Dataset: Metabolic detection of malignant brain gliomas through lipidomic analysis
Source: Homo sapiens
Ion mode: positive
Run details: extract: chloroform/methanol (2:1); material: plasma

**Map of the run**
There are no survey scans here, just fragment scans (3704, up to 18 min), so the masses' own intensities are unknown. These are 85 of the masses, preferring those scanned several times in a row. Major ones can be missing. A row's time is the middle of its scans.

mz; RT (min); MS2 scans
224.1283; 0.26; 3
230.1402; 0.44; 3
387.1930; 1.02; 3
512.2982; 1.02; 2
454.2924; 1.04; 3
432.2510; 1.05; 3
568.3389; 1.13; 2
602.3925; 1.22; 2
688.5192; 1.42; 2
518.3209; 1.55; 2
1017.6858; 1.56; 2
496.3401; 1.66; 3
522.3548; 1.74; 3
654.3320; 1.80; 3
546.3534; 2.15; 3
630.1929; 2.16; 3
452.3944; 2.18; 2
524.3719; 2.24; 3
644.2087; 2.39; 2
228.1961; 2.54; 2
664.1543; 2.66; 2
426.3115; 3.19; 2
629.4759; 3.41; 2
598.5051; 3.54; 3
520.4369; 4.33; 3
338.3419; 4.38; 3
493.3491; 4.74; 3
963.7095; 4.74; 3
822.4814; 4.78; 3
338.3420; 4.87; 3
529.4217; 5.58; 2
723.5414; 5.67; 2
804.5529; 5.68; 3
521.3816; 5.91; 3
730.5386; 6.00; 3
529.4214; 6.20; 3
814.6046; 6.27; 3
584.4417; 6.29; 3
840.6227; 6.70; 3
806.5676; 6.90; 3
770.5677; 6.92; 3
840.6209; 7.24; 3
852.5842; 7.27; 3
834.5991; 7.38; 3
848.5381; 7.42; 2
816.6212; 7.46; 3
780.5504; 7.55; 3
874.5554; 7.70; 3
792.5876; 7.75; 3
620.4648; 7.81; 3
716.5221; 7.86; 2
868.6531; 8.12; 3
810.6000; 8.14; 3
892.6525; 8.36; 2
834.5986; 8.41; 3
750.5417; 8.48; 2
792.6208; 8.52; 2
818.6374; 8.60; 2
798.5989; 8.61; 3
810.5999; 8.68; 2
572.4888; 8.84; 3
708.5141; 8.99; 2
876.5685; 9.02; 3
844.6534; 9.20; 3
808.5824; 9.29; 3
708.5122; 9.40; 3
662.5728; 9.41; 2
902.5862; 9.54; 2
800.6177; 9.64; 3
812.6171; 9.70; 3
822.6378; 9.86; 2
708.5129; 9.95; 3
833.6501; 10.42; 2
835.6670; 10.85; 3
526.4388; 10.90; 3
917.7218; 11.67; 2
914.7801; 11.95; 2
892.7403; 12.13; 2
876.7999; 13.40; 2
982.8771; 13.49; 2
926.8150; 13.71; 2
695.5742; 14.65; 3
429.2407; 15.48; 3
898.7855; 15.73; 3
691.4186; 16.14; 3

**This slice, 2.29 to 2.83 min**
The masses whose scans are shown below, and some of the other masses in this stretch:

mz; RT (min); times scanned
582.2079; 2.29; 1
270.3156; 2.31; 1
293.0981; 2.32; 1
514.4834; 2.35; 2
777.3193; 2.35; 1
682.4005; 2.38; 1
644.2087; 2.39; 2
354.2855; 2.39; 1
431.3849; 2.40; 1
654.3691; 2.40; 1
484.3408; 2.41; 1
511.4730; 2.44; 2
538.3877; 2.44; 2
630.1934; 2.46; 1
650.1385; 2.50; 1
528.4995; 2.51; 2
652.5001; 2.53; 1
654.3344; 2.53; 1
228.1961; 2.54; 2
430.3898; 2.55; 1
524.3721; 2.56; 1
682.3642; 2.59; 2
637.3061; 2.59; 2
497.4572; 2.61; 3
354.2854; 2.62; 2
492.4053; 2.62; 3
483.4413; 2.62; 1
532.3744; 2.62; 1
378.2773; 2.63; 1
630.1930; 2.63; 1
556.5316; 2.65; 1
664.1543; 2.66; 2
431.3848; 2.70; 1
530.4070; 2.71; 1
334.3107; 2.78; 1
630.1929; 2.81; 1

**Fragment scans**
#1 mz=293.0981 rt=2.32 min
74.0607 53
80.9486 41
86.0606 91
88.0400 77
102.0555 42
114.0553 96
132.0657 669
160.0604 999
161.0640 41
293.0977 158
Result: [M+H]+, C10H16N2O8, O=C(O)CN(CCN(CC(=O)O)CC(=O)O)CC(=O)O, EDTA [level 2] No standard was run, so an isomer is possible.
Peak assignments: 74.0607 C3H8NO+; 86.0606 C4H8NO+; 88.0400 C3H6NO2+; 102.0555 C4H8NO2+; 114.0553 C5H8NO2+; 132.0657 C5H10NO3+; 160.0604 C6H10NO4+ (*CCN(CC(=O)O)CC(=O)O); 293.0977 C10H17N2O8+ (precursor)

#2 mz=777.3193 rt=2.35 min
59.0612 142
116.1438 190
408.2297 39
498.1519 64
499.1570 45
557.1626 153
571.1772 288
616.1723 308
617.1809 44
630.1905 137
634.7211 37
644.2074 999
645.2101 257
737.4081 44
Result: By mass alone: 116.1438 C7H18N+, 59.0612 C2H7N2+. No confident formula. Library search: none.

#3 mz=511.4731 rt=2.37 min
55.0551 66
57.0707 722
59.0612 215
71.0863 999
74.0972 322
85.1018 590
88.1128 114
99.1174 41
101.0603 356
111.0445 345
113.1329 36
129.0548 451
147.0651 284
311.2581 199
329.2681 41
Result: Composition C32H63O4+; not identified further.
Peak assignments: 55.0551 C4H7+; 57.0707 C4H9+; 71.0863 C5H11+; 85.1018 C6H13+; 99.1174 C7H15+; 101.0603 C5H9O2+; 111.0445 C6H7O2+; 129.0548 C6H9O3+; 147.0651 C6H11O4+; 311.2581 C19H35O3+; 329.2681 C19H37O4+

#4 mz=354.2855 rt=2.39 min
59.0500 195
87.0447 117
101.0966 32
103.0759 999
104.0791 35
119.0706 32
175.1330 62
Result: Ion C17H40NO6+, likely [M+NH4]+ of C17H36O6; structure open. Likely class: Organooxygen compounds.
Possible structures for C17H36O6 [M+NH4]+ (probability): CCCCOCCOCCOCOCCOCCOCCCC (0.42); other (0.58)
Peak assignments: 59.0500 C3H7O+; 87.0447 C4H7O2+; 103.0759 C5H11O2+; 175.1330 C9H19O3+

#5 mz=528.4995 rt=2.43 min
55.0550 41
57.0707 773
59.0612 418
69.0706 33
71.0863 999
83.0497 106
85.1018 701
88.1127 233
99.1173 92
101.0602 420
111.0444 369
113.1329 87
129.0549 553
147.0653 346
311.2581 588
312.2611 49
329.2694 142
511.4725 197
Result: Composition C32H66NO4+; not identified further. Likely class: Fatty Acyls.
Peak assignments: 55.0550 C4H7+; 57.0707 C4H9+; 71.0863 C5H11+; 83.0497 C5H7O+; 85.1018 C6H13+; 99.1173 C7H15+; 101.0602 C5H9O2+; 111.0444 C6H7O2+; 113.1329 C8H17+; 129.0549 C6H9O3+; 147.0653 C6H11O4+; 329.2694 C19H37O4+; 511.4725 C32H63O4+ (NH3 lost)

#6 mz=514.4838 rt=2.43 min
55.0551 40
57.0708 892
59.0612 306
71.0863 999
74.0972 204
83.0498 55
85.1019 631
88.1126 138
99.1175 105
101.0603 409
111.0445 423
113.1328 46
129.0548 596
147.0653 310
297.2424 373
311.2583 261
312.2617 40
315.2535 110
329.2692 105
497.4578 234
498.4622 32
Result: Composition C31H64NO4+; not identified further. Likely class: Fatty Acyls.
Peak assignments: 57.0708 C4H9+; 71.0863 C5H11+; 83.0498 C5H7O+; 85.1019 C6H13+; 99.1175 C7H15+; 101.0603 C5H9O2+; 111.0445 C6H7O2+; 113.1328 C8H17+; 129.0548 C6H9O3+; 147.0653 C6H11O4+; 315.2535 C18H35O4+; 329.2692 C19H37O4+; 497.4578 C31H61O4+ (NH3 lost)

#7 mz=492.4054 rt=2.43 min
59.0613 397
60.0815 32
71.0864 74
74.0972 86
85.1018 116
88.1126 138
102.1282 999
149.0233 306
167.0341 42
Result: Composition C30H54NO4+; not identified further. Likely class: Benzene and substituted derivatives.
Peak assignments: 71.0864 C5H11+; 85.1018 C6H13+; 149.0233 C8H5O3+; 167.0341 C8H7O4+

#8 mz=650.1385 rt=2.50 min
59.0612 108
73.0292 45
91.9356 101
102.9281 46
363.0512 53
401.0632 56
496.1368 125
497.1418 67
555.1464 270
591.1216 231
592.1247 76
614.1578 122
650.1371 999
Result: The ion is best explained as C33H22ClFN7O5+.
Peak assignments: 59.0612 C2H7N2+; 73.0292 C3H5O2+; 591.1216 C31H20ClN6O5+ (C2H2FN lost); 614.1578 C33H21FN7O5+ (HCl lost); 650.1371 C33H22ClFN7O5+ (precursor)

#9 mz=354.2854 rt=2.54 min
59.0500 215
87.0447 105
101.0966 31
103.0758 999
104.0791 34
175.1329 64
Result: Ion C17H40NO6+, likely [M+NH4]+ of C17H36O6; structure open. Likely class: Organooxygen compounds.
Possible structures for C17H36O6 [M+NH4]+ (probability): CCCCOCCOCCOCOCCOCCOCCCC (0.42); other (0.58)
Peak assignments: 59.0500 C3H7O+; 87.0447 C4H7O2+; 103.0758 C5H11O2+; 175.1329 C9H19O3+

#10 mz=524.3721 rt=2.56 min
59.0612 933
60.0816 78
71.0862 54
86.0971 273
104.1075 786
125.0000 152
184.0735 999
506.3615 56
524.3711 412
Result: Level 3: LPC 18:0 | C26H54NO7P | [M+H]+.
Peak assignments: 60.0816 C3H10N+; 71.0862 C5H11+; 86.0971 C5H12N+; 104.1075 C5H14NO+; 125.0000 C2H6O4P+; 184.0735 C5H15NO4P+; 506.3615 C26H53NO6P+ (H2O lost); 524.3711 C26H55NO7P+ (precursor)

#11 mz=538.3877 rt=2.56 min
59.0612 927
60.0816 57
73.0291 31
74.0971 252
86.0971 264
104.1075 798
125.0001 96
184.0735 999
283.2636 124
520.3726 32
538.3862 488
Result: LPC 19:0, C27H56NO7P, [M+H]+; lysophosphatidylcholine by its class-specific fragments.
Peak assignments: 60.0816 C3H10N+; 74.0971 C4H12N+; 86.0971 C5H12N+; 104.1075 C5H14NO+; 125.0001 C2H6O4P+; 184.0735 C5H15NO4P+; 283.2636 C18H35O2+; 538.3862 C27H57NO7P+ (precursor)

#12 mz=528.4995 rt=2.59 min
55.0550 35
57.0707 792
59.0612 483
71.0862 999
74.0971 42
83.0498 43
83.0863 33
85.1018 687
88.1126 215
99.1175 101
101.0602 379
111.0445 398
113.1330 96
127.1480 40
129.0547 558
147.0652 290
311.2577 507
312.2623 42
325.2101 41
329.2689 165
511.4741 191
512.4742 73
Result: Composition C32H66NO4+; not identified further. Likely class: Fatty Acyls.
Peak assignments: 57.0707 C4H9+; 71.0862 C5H11+; 83.0498 C5H7O+; 85.1018 C6H13+; 99.1175 C7H15+; 101.0602 C5H9O2+; 111.0445 C6H7O2+; 113.1330 C8H17+; 127.1480 C9H19+; 129.0547 C6H9O3+; 147.0652 C6H11O4+; 329.2689 C19H37O4+; 511.4741 C32H63O4+ (NH3 lost)

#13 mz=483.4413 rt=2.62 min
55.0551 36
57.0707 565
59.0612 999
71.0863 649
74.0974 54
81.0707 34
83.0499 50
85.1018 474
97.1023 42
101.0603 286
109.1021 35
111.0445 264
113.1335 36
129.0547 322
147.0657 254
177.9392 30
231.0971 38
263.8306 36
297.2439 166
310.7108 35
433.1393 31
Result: Ion C30H59O4+, likely [M+H]+ of C30H58O4; structure open. Likely class: Fatty Acyls. A better scan would help confirm this.
Possible structures for C30H58O4 [M+H]+ (probability): bis(10-methylundecyl) hexanedioate, CC(C)CCCCCCCCCOC(=O)CCCCC(=O)OCCCCCCCCCC(C)C (0.21); didodecyl hexanedioate, CCCCCCCCCCCCOC(=O)CCCCC(=O)OCCCCCCCCCCCC (0.08); bis(2-ethyldecyl) hexanedioate, CCCCCCCCC(CC)COC(=O)CCCCC(=O)OCC(CC)CCCCCCCC (0.04); bis(2-butyloctyl) hexanedioate, CCCCCCC(CCCC)COC(=O)CCCCC(=O)OCC(CCCC)CCCCCC (0.04); other (0.63)
Peak assignments: 57.0707 C4H9+; 71.0863 C5H11+; 83.0499 C5H7O+; 85.1018 C6H13+; 97.1023 C7H13+; 101.0603 C5H9O2+; 111.0445 C6H7O2+; 129.0547 C6H9O3+; 147.0657 C6H11O4+; 297.2439 C18H33O3+

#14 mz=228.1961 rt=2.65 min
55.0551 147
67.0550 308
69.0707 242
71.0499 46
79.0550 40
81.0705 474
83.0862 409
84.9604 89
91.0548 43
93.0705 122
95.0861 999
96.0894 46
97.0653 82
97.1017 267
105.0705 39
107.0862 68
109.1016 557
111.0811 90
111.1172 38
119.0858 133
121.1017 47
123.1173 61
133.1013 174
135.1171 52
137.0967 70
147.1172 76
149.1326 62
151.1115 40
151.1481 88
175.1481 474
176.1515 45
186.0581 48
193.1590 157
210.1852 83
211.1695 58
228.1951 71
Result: Composition C13H26NO2+; not identified further. Likely class: Fatty Acyls.
Peak assignments: 55.0551 C4H7+; 67.0550 C5H7+; 69.0707 C5H9+; 71.0499 C4H7O+; 79.0550 C6H7+; 81.0705 C6H9+; 83.0862 C6H11+; 91.0548 C7H7+; 93.0705 C7H9+; 95.0861 C7H11+; 97.0653 C6H9O+; 97.1017 C7H13+; 107.0862 C8H11+; 109.1016 C8H13+; 111.0811 C7H11O+; 119.0858 C9H11+; 121.1017 C9H13+; 123.1173 C9H15+; 133.1013 C10H13+; 135.1171 C10H15+; 147.1172 C11H15+; 149.1326 C11H17+; 151.1115 C10H15O+; 151.1481 C11H19+ (C2H7NO2 lost); 175.1481 C13H19+ (2 H2O + NH3 lost); 193.1590 C13H21O+ (H2O + NH3 lost); 210.1852 C13H24NO+ (H2O lost); 211.1695 C13H23O2+ (NH3 lost); 228.1951 C13H26NO2+ (precursor)

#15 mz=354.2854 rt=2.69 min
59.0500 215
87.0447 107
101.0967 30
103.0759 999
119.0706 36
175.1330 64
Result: Ion C17H40NO6+, likely [M+NH4]+ of C17H36O6; structure open. Likely class: Organooxygen compounds.
Possible structures for C17H36O6 [M+NH4]+ (probability): CCCCOCCOCCOCOCCOCCOCCCC (0.42); other (0.58)
Peak assignments: 59.0500 C3H7O+; 87.0447 C4H7O2+; 103.0759 C5H11O2+; 175.1330 C9H19O3+

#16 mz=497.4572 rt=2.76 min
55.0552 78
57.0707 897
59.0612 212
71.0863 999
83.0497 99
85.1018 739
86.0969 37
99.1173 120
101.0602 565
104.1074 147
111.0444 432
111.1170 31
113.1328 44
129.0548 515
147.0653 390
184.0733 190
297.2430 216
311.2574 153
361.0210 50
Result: Composition C31H61O4+; not identified further.
Peak assignments: 55.0552 C4H7+; 57.0707 C4H9+; 71.0863 C5H11+; 83.0497 C5H7O+; 85.1018 C6H13+; 99.1173 C7H15+; 101.0602 C5H9O2+; 111.0444 C6H7O2+; 113.1328 C8H17+; 129.0548 C6H9O3+; 147.0653 C6H11O4+; 297.2430 C18H33O3+

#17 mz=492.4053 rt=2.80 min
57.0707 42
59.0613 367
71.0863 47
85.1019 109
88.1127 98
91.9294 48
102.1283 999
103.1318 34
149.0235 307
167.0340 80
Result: Composition C30H54NO4+; not identified further. Likely class: Benzene and substituted derivatives.
Peak assignments: 57.0707 C4H9+; 71.0863 C5H11+; 85.1019 C6H13+; 149.0235 C8H5O3+; 167.0340 C8H7O4+

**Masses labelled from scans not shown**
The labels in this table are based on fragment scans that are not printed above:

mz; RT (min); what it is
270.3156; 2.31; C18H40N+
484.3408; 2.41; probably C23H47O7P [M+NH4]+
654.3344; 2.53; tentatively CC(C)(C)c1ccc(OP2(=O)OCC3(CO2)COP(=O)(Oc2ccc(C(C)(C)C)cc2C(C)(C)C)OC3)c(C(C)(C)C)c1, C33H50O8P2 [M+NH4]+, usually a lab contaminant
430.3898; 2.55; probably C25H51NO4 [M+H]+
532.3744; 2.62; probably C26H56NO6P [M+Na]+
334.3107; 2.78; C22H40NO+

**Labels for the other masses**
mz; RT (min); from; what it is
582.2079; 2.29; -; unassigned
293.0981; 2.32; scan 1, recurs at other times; putatively EDTA, C10H16N2O8 [M+H]+, usually a lab contaminant (perhaps background, or a peak's tail)
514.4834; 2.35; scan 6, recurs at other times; C31H64NO4+ (perhaps background, or a peak's tail)
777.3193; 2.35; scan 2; unassigned
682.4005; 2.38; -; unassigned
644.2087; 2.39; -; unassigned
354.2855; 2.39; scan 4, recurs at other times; probably C17H36O6 [M+NH4]+ (perhaps background, or a peak's tail)
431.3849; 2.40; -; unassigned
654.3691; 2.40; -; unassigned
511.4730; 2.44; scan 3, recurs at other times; C32H63O4+ (perhaps background, or a peak's tail)
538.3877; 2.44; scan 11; LPC 19:0, C27H56NO7P [M+H]+
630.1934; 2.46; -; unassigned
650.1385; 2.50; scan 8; C33H22ClFN7O5+
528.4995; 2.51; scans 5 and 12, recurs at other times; C32H66NO4+ (perhaps background, or a peak's tail)
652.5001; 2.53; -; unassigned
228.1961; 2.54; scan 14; C13H26NO2+
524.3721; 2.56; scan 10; LPC 18:0, C26H54NO7P [M+H]+
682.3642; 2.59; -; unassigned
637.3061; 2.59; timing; probably [M+H]+ of the molecule that gives 654.3344 (C33H50O8P2), usually a lab contaminant
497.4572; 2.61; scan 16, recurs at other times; C31H61O4+ (perhaps background, or a peak's tail)
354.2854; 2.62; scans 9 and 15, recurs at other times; probably C17H36O6 [M+NH4]+ (perhaps background, or a peak's tail)
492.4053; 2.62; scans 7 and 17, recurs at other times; C30H54NO4+ (perhaps background, or a peak's tail)
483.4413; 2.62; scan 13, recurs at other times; probably C30H58O4 [M+H]+ (perhaps background, or a peak's tail)
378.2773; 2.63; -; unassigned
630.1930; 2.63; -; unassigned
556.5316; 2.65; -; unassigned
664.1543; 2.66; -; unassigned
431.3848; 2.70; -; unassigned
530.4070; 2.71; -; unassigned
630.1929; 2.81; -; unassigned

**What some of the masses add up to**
- At 2.53 min, 2 masses probably come from one molecule, tentatively CC(C)(C)c1ccc(OP2(=O)OCC3(CO2)COP(=O)(Oc2ccc(C(C)(C)C)cc2C(C)(C)C)OC3)c(C(C)(C)C)c1 (C33H50O8P2), usually a lab contaminant: 654.3344 [M+NH4]+ and 637.3061 [M+H]+.